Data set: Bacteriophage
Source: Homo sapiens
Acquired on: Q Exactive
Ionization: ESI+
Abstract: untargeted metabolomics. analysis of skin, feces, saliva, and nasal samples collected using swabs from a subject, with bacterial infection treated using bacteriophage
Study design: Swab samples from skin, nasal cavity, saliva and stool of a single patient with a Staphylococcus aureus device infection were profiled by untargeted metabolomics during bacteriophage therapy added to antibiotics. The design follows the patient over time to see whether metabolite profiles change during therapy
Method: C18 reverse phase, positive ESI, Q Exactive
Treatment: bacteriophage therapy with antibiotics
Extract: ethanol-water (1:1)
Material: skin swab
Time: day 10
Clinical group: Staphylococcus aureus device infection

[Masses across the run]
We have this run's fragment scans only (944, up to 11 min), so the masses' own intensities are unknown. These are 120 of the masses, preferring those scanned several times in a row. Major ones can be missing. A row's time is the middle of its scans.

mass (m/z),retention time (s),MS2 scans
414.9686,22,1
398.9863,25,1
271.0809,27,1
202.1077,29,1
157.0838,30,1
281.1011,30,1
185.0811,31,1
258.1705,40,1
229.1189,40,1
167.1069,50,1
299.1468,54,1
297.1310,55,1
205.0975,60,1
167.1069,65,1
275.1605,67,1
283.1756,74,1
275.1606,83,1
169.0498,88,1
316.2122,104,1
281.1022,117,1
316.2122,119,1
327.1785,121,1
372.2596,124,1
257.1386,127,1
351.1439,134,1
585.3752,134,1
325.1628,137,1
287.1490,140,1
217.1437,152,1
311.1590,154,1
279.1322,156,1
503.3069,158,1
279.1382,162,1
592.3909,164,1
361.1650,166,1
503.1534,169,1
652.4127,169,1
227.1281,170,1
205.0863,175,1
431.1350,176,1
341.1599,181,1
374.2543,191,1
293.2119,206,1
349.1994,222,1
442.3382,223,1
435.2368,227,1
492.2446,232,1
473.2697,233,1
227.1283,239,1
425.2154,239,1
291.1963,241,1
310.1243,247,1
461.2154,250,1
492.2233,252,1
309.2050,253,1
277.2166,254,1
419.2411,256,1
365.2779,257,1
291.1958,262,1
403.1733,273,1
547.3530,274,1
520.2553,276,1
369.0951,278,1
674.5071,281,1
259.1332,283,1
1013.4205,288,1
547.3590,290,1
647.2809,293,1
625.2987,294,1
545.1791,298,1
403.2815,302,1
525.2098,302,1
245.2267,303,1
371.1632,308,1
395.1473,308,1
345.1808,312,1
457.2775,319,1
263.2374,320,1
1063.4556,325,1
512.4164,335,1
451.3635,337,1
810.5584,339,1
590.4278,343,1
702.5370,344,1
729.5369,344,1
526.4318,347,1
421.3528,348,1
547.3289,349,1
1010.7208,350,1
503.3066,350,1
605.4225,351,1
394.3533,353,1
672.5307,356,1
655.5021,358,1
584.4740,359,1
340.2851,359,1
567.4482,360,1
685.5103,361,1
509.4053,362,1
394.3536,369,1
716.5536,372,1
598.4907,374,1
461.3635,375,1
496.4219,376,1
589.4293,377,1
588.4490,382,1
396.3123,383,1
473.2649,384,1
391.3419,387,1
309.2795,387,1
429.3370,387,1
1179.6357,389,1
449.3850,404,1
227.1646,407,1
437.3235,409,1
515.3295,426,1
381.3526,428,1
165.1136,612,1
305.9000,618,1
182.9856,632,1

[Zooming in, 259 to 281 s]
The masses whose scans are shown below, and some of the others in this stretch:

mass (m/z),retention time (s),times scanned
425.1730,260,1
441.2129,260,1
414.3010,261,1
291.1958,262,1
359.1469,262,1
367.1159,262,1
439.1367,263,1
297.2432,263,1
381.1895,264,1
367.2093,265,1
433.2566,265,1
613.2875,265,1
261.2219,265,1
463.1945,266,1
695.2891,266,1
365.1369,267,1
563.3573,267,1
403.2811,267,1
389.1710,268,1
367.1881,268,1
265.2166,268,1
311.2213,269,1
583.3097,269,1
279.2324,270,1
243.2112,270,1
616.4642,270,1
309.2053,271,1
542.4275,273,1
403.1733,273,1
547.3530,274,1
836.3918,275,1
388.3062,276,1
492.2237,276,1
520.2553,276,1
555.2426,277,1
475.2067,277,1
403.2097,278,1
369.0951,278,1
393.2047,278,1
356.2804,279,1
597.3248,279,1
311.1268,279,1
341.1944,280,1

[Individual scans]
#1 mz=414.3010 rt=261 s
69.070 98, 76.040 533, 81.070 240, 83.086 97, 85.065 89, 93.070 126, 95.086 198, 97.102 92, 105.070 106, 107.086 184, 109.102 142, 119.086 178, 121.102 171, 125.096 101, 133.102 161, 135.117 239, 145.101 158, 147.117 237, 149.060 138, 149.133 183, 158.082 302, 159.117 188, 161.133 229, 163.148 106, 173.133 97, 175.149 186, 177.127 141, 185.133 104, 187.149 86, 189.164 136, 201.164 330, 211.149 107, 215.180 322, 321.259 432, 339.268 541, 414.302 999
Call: [M+H-2H2O]+ of Glycoursodeoxycholic acid (C26H43NO5); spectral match. CC(CCC(=O)NCC(=O)O)C1CCC2C3C(O)CC4CC(O)CCC4(C)C3CCC12C. (Lipids and lipid-like molecules > Steroids and steroid derivatives).
Peaks: 414.302: precursor; 339.268: C24H35O+ (loss of C2H5NO2); 321.259: C24H33+ (loss of C2H7NO3); 215.180: C16H23+; 211.149: C16H19+; 201.164: C15H21+; 189.164: C14H21+; 187.149: C14H19+; 185.133: C14H17+; 177.127: C12H17O+; 175.149: C13H19+; 173.133: C13H17+; 163.148: C12H19+; 161.133: C12H17+; 159.117: C12H15+; 158.082: C7H12NO3+; 149.133: C11H17+; 147.117: C11H15+; 145.101: C11H13+; 135.117: C10H15+; 133.102: C10H13+; 121.102: C9H13+; 119.086: C9H11+; 109.102: C8H13+; 107.086: C8H11+; 105.070: C8H9+; 95.086: C7H11+; 93.070: C7H9+; 85.065: C5H9O+; 83.086: C6H11+; 81.070: C6H9+; 76.040: C2H6NO2+

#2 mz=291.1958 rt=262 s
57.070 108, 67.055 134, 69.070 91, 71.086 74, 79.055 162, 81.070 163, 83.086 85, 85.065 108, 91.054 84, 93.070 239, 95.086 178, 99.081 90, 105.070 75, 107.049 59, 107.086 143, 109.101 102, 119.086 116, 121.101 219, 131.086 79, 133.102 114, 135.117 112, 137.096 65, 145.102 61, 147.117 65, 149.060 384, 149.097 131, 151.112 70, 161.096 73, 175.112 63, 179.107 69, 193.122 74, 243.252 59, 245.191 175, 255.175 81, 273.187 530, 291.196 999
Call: Composition C18H27O3+; not identified further.
Peaks: 291.196: precursor; 255.175: C18H23O+ (loss of 2 H2O); 245.191: C17H25O+ (loss of CH2O2); 193.122: C12H17O2+ (loss of C6H10O); 179.107: C11H15O2+; 175.112: C12H15O+; 161.096: C11H13O+; 151.112: C10H15O+; 149.097: C10H13O+; 149.060: C9H9O2+; 147.117: C11H15+; 145.102: C11H13+; 137.096: C9H13O+; 135.117: C10H15+; 133.102: C10H13+; 131.086: C10H11+; 121.101: C9H13+; 119.086: C9H11+; 109.101: C8H13+; 107.086: C8H11+; 107.049: C7H7O+; 105.070: C8H9+; 99.081: C6H11O+; 95.086: C7H11+; 93.070: C7H9+; 91.054: C7H7+; 85.065: C5H9O+; 83.086: C6H11+; 81.070: C6H9+; 79.055: C6H7+; 71.086: C5H11+; 69.070: C5H9+; 67.055: C5H7+; 57.070: C4H9+

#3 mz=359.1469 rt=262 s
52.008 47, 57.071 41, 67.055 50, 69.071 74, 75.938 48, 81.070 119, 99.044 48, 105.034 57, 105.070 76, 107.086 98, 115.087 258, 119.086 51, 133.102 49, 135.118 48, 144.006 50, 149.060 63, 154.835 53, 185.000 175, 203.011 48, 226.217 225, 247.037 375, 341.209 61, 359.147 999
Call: Tentative composition C18H24NaO6+. This scan alone may not settle the call.

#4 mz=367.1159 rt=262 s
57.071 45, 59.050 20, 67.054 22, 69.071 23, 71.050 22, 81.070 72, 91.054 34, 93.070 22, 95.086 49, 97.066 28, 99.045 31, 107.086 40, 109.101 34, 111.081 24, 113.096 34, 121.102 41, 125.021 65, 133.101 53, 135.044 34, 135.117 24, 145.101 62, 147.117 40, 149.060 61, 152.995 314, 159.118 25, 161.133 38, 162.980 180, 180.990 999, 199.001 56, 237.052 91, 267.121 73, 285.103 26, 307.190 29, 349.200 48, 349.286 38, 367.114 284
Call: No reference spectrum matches. Ranked ion formulas (unconfirmed): C14H24O9P+, score 0.81; C16H24KO7+, score 0.14. If C14H24O9P+: fragments: 237.052 C8H14O6P+, 199.001 C4H8O7P+, 180.990 C4H6O6P+, 162.980 C4H4O5P+, 152.995 C3H6O5P+, 149.060 C9H9O2+, 147.117 C11H15+, 145.101 C11H13+, 133.101 C10H13+, 121.102 C9H13+, 107.086 C8H11+, 95.086 C7H11+, 81.070 C6H9+, 57.071 C4H9+.

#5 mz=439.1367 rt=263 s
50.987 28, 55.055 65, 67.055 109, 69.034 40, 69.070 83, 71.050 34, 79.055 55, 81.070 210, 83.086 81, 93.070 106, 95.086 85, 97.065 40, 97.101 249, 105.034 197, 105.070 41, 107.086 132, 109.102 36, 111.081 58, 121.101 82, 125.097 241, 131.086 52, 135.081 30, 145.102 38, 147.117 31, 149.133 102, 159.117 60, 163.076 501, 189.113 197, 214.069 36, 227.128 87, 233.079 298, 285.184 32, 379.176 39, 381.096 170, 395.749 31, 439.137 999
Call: Ion C22H24NaO8+, likely [M+Na]+ of C22H24O8; structure open.
Peaks: 439.137: precursor; 381.096: C19H18NaO7+ (loss of C3H6O); 233.079: C11H14NaO4+; 227.128: C12H19O4+; 189.113: C9H17O4+; 163.076: C10H11O2+; 159.117: C12H15+; 149.133: C11H17+; 147.117: C11H15+; 145.102: C11H13+; 135.081: C9H11O+; 131.086: C10H11+; 125.097: C8H13O+; 121.101: C9H13+; 111.081: C7H11O+; 109.102: C8H13+; 107.086: C8H11+; 105.070: C8H9+; 105.034: C7H5O+; 97.101: C7H13+; 97.065: C6H9O+; 95.086: C7H11+; 93.070: C7H9+; 83.086: C6H11+; 81.070: C6H9+; 79.055: C6H7+; 71.050: C4H7O+; 69.070: C5H9+; 69.034: C4H5O+; 67.055: C5H7+; 55.055: C4H7+

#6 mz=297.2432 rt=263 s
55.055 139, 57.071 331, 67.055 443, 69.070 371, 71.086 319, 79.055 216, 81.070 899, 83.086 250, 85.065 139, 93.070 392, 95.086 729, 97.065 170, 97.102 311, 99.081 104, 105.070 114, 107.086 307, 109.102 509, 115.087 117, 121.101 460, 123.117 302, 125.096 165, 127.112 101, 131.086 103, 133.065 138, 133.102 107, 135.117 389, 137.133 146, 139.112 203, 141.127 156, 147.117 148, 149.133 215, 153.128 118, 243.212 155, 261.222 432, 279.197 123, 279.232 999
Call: Composition C18H33O3+; not identified further.
Peaks: 279.232: C18H31O2+ (loss of H2O); 261.222: C18H29O+ (loss of 2 H2O); 243.212: C18H27+ (loss of 3 H2O); 153.128: C10H17O+; 149.133: C11H17+; 147.117: C11H15+; 141.127: C9H17O+; 139.112: C9H15O+; 137.133: C10H17+; 135.117: C10H15+; 133.102: C10H13+; 133.065: C9H9O+; 131.086: C10H11+; 127.112: C8H15O+; 125.096: C8H13O+; 123.117: C9H15+; 121.101: C9H13+; 109.102: C8H13+; 107.086: C8H11+; 105.070: C8H9+; 99.081: C6H11O+; 97.102: C7H13+; 97.065: C6H9O+; 95.086: C7H11+; 93.070: C7H9+; 85.065: C5H9O+; 83.086: C6H11+; 81.070: C6H9+; 79.055: C6H7+; 71.086: C5H11+; 69.070: C5H9+; 67.055: C5H7+; 57.071: C4H9+; 55.055: C4H7+

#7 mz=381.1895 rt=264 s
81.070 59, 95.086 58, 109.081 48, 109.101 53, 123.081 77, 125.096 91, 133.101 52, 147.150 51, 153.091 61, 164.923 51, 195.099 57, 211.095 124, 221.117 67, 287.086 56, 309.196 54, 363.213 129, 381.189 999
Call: Tentative composition C18H30NaO7+. This scan alone may not settle the call.
Peaks: 381.189: precursor; 221.117: C13H17O3+; 211.095: C9H16NaO4+; 153.091: C9H13O2+; 133.101: C10H13+; 125.096: C8H13O+; 123.081: C8H11O+; 109.101: C8H13+; 95.086: C7H11+; 81.070: C6H9+

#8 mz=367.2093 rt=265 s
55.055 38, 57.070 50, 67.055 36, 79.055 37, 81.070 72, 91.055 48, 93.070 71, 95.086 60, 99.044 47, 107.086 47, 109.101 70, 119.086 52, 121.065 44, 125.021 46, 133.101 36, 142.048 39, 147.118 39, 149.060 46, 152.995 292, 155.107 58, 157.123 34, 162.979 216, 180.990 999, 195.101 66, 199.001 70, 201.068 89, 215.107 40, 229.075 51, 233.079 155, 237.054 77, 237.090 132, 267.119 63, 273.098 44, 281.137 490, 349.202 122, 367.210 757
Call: Tentative composition C18H32NaO6+. This scan alone may not settle the call.

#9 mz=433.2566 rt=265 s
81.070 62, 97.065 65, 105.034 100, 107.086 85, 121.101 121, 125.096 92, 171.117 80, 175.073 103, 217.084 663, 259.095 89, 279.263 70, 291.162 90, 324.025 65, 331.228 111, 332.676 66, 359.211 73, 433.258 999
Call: Tentative composition C23H38NaO6+.
Peaks: 433.258: precursor; 331.228: C21H31O3+; 259.095: C13H16NaO4+; 217.084: C11H14NaO3+; 175.073: C9H12NaO2+; 171.117: C13H15+; 125.096: C8H13O+; 121.101: C9H13+; 107.086: C8H11+; 105.034: C7H5O+; 97.065: C6H9O+; 81.070: C6H9+

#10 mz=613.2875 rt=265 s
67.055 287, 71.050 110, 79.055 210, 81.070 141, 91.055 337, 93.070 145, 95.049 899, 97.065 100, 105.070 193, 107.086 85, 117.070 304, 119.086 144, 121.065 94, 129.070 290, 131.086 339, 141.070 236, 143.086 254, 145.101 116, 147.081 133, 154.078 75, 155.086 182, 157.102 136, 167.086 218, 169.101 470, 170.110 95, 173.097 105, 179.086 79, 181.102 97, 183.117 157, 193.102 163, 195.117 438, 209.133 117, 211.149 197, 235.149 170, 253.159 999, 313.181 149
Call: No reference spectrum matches. Ranked ion formulas (unconfirmed): C30H45O13+, score 0.47. By mass alone: 169.101 C13H13+, 157.102 C12H13+, 155.086 C12H11+, 145.101 C11H13+, 143.086 C11H11+, 141.070 C11H9+, 131.086 C10H11+, 129.070 C10H9+, 121.065 C8H9O+, 119.086 C9H11+, 117.070 C9H9+, 107.086 C8H11+, 105.070 C8H9+, 97.065 C6H9O+, 95.049 C6H7O+, 93.070 C7H9+, 91.055 C7H7+, 81.070 C6H9+, 79.055 C6H7+, 71.050 C4H7O+, 67.055 C5H7+. Often a marker: 91.055 (benzyl or tropylium); isomers are possible.

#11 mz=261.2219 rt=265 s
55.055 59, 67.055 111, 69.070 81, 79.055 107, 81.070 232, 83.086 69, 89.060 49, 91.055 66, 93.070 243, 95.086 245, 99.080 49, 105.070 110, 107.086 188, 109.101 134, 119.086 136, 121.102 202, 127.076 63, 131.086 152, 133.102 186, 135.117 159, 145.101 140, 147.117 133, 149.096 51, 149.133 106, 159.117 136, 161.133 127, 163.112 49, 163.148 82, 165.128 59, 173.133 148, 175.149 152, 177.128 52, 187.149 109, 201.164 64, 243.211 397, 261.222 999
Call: Composition C18H29O+; not identified further. Class: Fatty Acyls.
Peaks: 261.222: precursor; 243.211: C18H27+ (loss of H2O); 201.164: C15H21+ (loss of C3H8O); 187.149: C14H19+ (loss of C4H10O); 177.128: C12H17O+ (loss of C6H12); 175.149: C13H19+ (loss of C5H10O); 173.133: C13H17+ (loss of C5H12O); 165.128: C11H17O+ (loss of C7H12); 163.148: C12H19+ (loss of C6H10O); 163.112: C11H15O+ (loss of C7H14); 161.133: C12H17+; 159.117: C12H15+; 149.133: C11H17+; 149.096: C10H13O+; 147.117: C11H15+; 145.101: C11H13+; 135.117: C10H15+; 133.102: C10H13+; 131.086: C10H11+; 121.102: C9H13+; 119.086: C9H11+; 109.101: C8H13+; 107.086: C8H11+; 105.070: C8H9+; 99.080: C6H11O+; 95.086: C7H11+; 93.070: C7H9+; 91.055: C7H7+; 83.086: C6H11+; 81.070: C6H9+; 79.055: C6H7+; 69.070: C5H9+; 67.055: C5H7+; 55.055: C4H7+

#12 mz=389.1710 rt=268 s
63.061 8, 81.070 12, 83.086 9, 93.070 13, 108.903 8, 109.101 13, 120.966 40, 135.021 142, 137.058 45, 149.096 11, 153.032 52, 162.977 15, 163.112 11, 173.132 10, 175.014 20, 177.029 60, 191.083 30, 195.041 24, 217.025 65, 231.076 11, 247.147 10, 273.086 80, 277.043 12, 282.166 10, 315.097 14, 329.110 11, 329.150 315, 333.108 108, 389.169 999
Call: Ion C16H31NaO7P+, likely [M+Na]+ of C16H31O7P; structure open.
Peaks: 389.169: precursor; 333.108: C12H23NaO7P+ (loss of C4H8); 329.150: C14H27NaO5P+ (loss of C2H4O2); 315.097: C12H21NaO6P+ (loss of C4H10O); 273.086: C10H19NaO5P+; 217.025: C6H11NaO5P+; 177.029: C4H11NaO4P+; 175.014: C4H9NaO4P+; 162.977: C2H5NaO5P+; 137.058: C6H10NaO2+

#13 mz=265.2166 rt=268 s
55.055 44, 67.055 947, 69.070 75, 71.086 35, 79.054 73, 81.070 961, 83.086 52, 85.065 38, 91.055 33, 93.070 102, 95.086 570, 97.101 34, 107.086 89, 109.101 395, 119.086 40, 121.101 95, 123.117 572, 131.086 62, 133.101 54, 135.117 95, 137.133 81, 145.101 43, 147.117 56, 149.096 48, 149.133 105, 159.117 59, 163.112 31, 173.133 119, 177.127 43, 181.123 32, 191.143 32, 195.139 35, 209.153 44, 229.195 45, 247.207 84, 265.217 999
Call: Composition C17H29O2+; not identified further.
Peaks: 265.217: precursor; 247.207: C17H27O+ (loss of H2O); 229.195: C17H25+ (loss of 2 H2O); 209.153: C13H21O2+ (loss of C4H8); 177.127: C12H17O+ (loss of C5H12O); 149.133: C11H17+; 149.096: C10H13O+; 147.117: C11H15+; 145.101: C11H13+; 137.133: C10H17+; 135.117: C10H15+; 133.101: C10H13+; 131.086: C10H11+; 123.117: C9H15+; 121.101: C9H13+; 119.086: C9H11+; 109.101: C8H13+; 107.086: C8H11+; 95.086: C7H11+; 93.070: C7H9+; 83.086: C6H11+; 81.070: C6H9+; 79.054: C6H7+; 69.070: C5H9+; 67.055: C5H7+; 55.055: C4H7+

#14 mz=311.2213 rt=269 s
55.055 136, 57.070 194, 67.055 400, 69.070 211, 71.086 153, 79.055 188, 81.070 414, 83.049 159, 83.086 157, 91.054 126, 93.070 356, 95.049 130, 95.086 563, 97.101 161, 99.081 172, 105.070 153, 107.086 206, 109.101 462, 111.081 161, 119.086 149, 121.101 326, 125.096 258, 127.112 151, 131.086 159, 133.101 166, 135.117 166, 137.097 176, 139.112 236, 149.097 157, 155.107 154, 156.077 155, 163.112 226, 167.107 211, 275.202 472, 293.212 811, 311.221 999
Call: Composition C18H31O4+; not identified further.
Peaks: 311.221: precursor; 293.212: C18H29O3+ (loss of H2O); 275.202: C18H27O2+ (loss of 2 H2O); 167.107: C10H15O2+; 163.112: C11H15O+; 155.107: C9H15O2+; 149.097: C10H13O+; 139.112: C9H15O+; 137.097: C9H13O+; 135.117: C10H15+; 133.101: C10H13+; 131.086: C10H11+; 127.112: C8H15O+; 125.096: C8H13O+; 121.101: C9H13+; 119.086: C9H11+; 111.081: C7H11O+; 109.101: C8H13+; 107.086: C8H11+; 105.070: C8H9+; 99.081: C6H11O+; 97.101: C7H13+; 95.086: C7H11+; 95.049: C6H7O+; 93.070: C7H9+; 91.054: C7H7+; 83.086: C6H11+; 83.049: C5H7O+; 81.070: C6H9+; 79.055: C6H7+; 71.086: C5H11+; 69.070: C5H9+; 67.055: C5H7+; 57.070: C4H9+; 55.055: C4H7+

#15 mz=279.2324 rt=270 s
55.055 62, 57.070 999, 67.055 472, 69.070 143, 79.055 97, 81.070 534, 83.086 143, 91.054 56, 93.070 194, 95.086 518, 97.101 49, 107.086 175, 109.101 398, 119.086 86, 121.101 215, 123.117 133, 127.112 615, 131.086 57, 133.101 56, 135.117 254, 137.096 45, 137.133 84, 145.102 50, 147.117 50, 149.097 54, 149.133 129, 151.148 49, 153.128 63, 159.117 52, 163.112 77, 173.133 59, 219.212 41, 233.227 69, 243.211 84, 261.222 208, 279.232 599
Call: Composition C18H31O2+; not identified further.
Peaks: 279.232: precursor; 261.222: C18H29O+ (loss of H2O); 243.211: C18H27+ (loss of 2 H2O); 233.227: C17H29+ (loss of CH2O2); 219.212: C16H27+ (loss of C2H4O2); 163.112: C11H15O+; 153.128: C10H17O+; 151.148: C11H19+; 149.133: C11H17+; 149.097: C10H13O+; 147.117: C11H15+; 145.102: C11H13+; 137.133: C10H17+; 137.096: C9H13O+; 135.117: C10H15+; 133.101: C10H13+; 131.086: C10H11+; 127.112: C8H15O+; 123.117: C9H15+; 121.101: C9H13+; 119.086: C9H11+; 109.101: C8H13+; 107.086: C8H11+; 97.101: C7H13+; 95.086: C7H11+; 93.070: C7H9+; 91.054: C7H7+; 83.086: C6H11+; 81.070: C6H9+; 79.055: C6H7+; 69.070: C5H9+; 67.055: C5H7+; 57.070: C4H9+; 55.055: C4H7+

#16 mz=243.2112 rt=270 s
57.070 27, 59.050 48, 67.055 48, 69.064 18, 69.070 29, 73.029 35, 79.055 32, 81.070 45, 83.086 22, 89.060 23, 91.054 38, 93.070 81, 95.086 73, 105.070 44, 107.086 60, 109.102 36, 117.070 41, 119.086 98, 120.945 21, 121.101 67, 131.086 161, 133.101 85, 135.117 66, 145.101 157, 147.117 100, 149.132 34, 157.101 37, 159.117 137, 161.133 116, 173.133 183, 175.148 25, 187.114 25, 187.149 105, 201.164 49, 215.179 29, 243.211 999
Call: Composition C18H27+; not identified further.
Peaks: 243.211: precursor; 201.164: C15H21+ (loss of C3H6); 187.149: C14H19+ (loss of C4H8); 175.148: C13H19+ (loss of C5H8); 173.133: C13H17+ (loss of C5H10); 161.133: C12H17+ (loss of C6H10); 159.117: C12H15+ (loss of C6H12); 157.101: C12H13+ (loss of C6H14); 149.132: C11H17+ (loss of C7H10); 147.117: C11H15+ (loss of C7H12); 145.101: C11H13+ (loss of C7H14); 135.117: C10H15+; 133.101: C10H13+; 131.086: C10H11+; 121.101: C9H13+; 119.086: C9H11+; 117.070: C9H9+; 109.102: C8H13+; 107.086: C8H11+; 105.070: C8H9+; 95.086: C7H11+; 93.070: C7H9+; 91.054: C7H7+; 83.086: C6H11+; 81.070: C6H9+; 79.055: C6H7+; 69.070: C5H9+; 67.055: C5H7+; 57.070: C4H9+
Ranked candidates for C18H28O [M+H-H2O]+: 0.04 CCC=CCC=CCC=CC=CC(O)CC=CCC (in silico); 0.03 CCC=CCC=CC=CC(O)CC=CCC=CCC (in silico); 0.03 CCC=CCC=CCC=CCC=CC=CC(O)CC (in silico); 0.90 other

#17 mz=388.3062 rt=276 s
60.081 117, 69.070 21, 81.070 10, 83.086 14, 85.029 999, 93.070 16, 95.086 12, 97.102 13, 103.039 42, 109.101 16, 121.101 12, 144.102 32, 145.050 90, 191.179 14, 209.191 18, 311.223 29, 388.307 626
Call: CAR 14:0;O, C21H41NO5, [M+H]+; acylcarnitine by its class-specific fragments. The places of the oxygens and of any double bond are not determined.
Peaks: 388.307: precursor; 145.050: C6H9O4+; 103.039: C4H7O3+; 85.029: C4H5O2+; 60.081: C3H10N+

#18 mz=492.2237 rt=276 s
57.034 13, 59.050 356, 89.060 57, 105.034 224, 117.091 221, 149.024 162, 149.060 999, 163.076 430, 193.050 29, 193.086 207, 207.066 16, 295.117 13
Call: Ion C25H34NO9+, likely [M+NH4]+ of C25H30O9; structure open. Class: Benzene and substituted derivatives.
Peaks: 193.086: C11H13O3+; 163.076: C10H11O2+; 149.060: C9H9O2+; 149.024: C8H5O3+; 117.091: C6H13O2+; 105.034: C7H5O+; 89.060: C4H9O2+; 59.050: C3H7O+

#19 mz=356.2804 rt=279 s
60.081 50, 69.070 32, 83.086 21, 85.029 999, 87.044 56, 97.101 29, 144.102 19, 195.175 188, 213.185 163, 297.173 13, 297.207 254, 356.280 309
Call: acylcarnitine; CAR 13:1; C20H37NO4; [M+H]+.
Peaks: 356.280: precursor; 297.207: C17H29O4+ (loss of C3H9N); 213.185: C13H25O2+; 195.175: C13H23O+; 87.044: C4H7O2+; 85.029: C4H5O2+; 60.081: C3H10N+

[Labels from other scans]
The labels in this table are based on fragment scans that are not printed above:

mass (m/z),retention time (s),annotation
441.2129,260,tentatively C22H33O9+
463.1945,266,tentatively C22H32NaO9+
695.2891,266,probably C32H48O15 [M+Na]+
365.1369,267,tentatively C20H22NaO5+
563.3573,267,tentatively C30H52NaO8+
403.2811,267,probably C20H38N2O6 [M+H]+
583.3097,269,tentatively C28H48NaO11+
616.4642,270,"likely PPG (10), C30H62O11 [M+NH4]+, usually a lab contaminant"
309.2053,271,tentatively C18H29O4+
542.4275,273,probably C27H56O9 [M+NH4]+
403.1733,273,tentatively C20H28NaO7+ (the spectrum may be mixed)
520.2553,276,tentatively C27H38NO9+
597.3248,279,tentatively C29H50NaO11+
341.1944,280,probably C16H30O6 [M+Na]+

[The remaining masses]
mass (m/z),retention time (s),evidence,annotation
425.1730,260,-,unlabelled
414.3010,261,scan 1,"putatively Glycoursodeoxycholic acid, C26H43NO5 [M+H-2H2O]+"
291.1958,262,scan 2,C18H27O3+
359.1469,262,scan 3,tentatively C18H24NaO6+
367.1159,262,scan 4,unlabelled
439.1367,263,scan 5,probably C22H24O8 [M+Na]+
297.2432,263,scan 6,C18H33O3+
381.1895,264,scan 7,tentatively C18H30NaO7+
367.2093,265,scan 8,tentatively C18H32NaO6+
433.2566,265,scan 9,tentatively C23H38NaO6+
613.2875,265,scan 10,unlabelled
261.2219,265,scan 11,C18H29O+
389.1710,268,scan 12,probably C16H31O7P [M+Na]+
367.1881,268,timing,probably [M+H]+ of the molecule that gives 389.1710 (C16H31O7P)
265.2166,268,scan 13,C17H29O2+
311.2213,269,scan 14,C18H31O4+
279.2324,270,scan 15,C18H31O2+
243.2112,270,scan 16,C18H27+
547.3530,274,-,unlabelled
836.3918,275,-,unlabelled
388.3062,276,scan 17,"CAR 14:0;O, C21H41NO5 [M+H]+"
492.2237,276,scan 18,probably C25H30O9 [M+NH4]+
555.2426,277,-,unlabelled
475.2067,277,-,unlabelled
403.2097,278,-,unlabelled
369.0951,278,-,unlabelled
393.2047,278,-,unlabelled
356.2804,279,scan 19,"CAR 13:1, C20H37NO4 [M+H]+"
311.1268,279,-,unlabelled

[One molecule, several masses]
- At 268 s, 2 masses probably come from one molecule, C16H31O7P: 389.1710 [M+Na]+ and 367.1881 [M+H]+.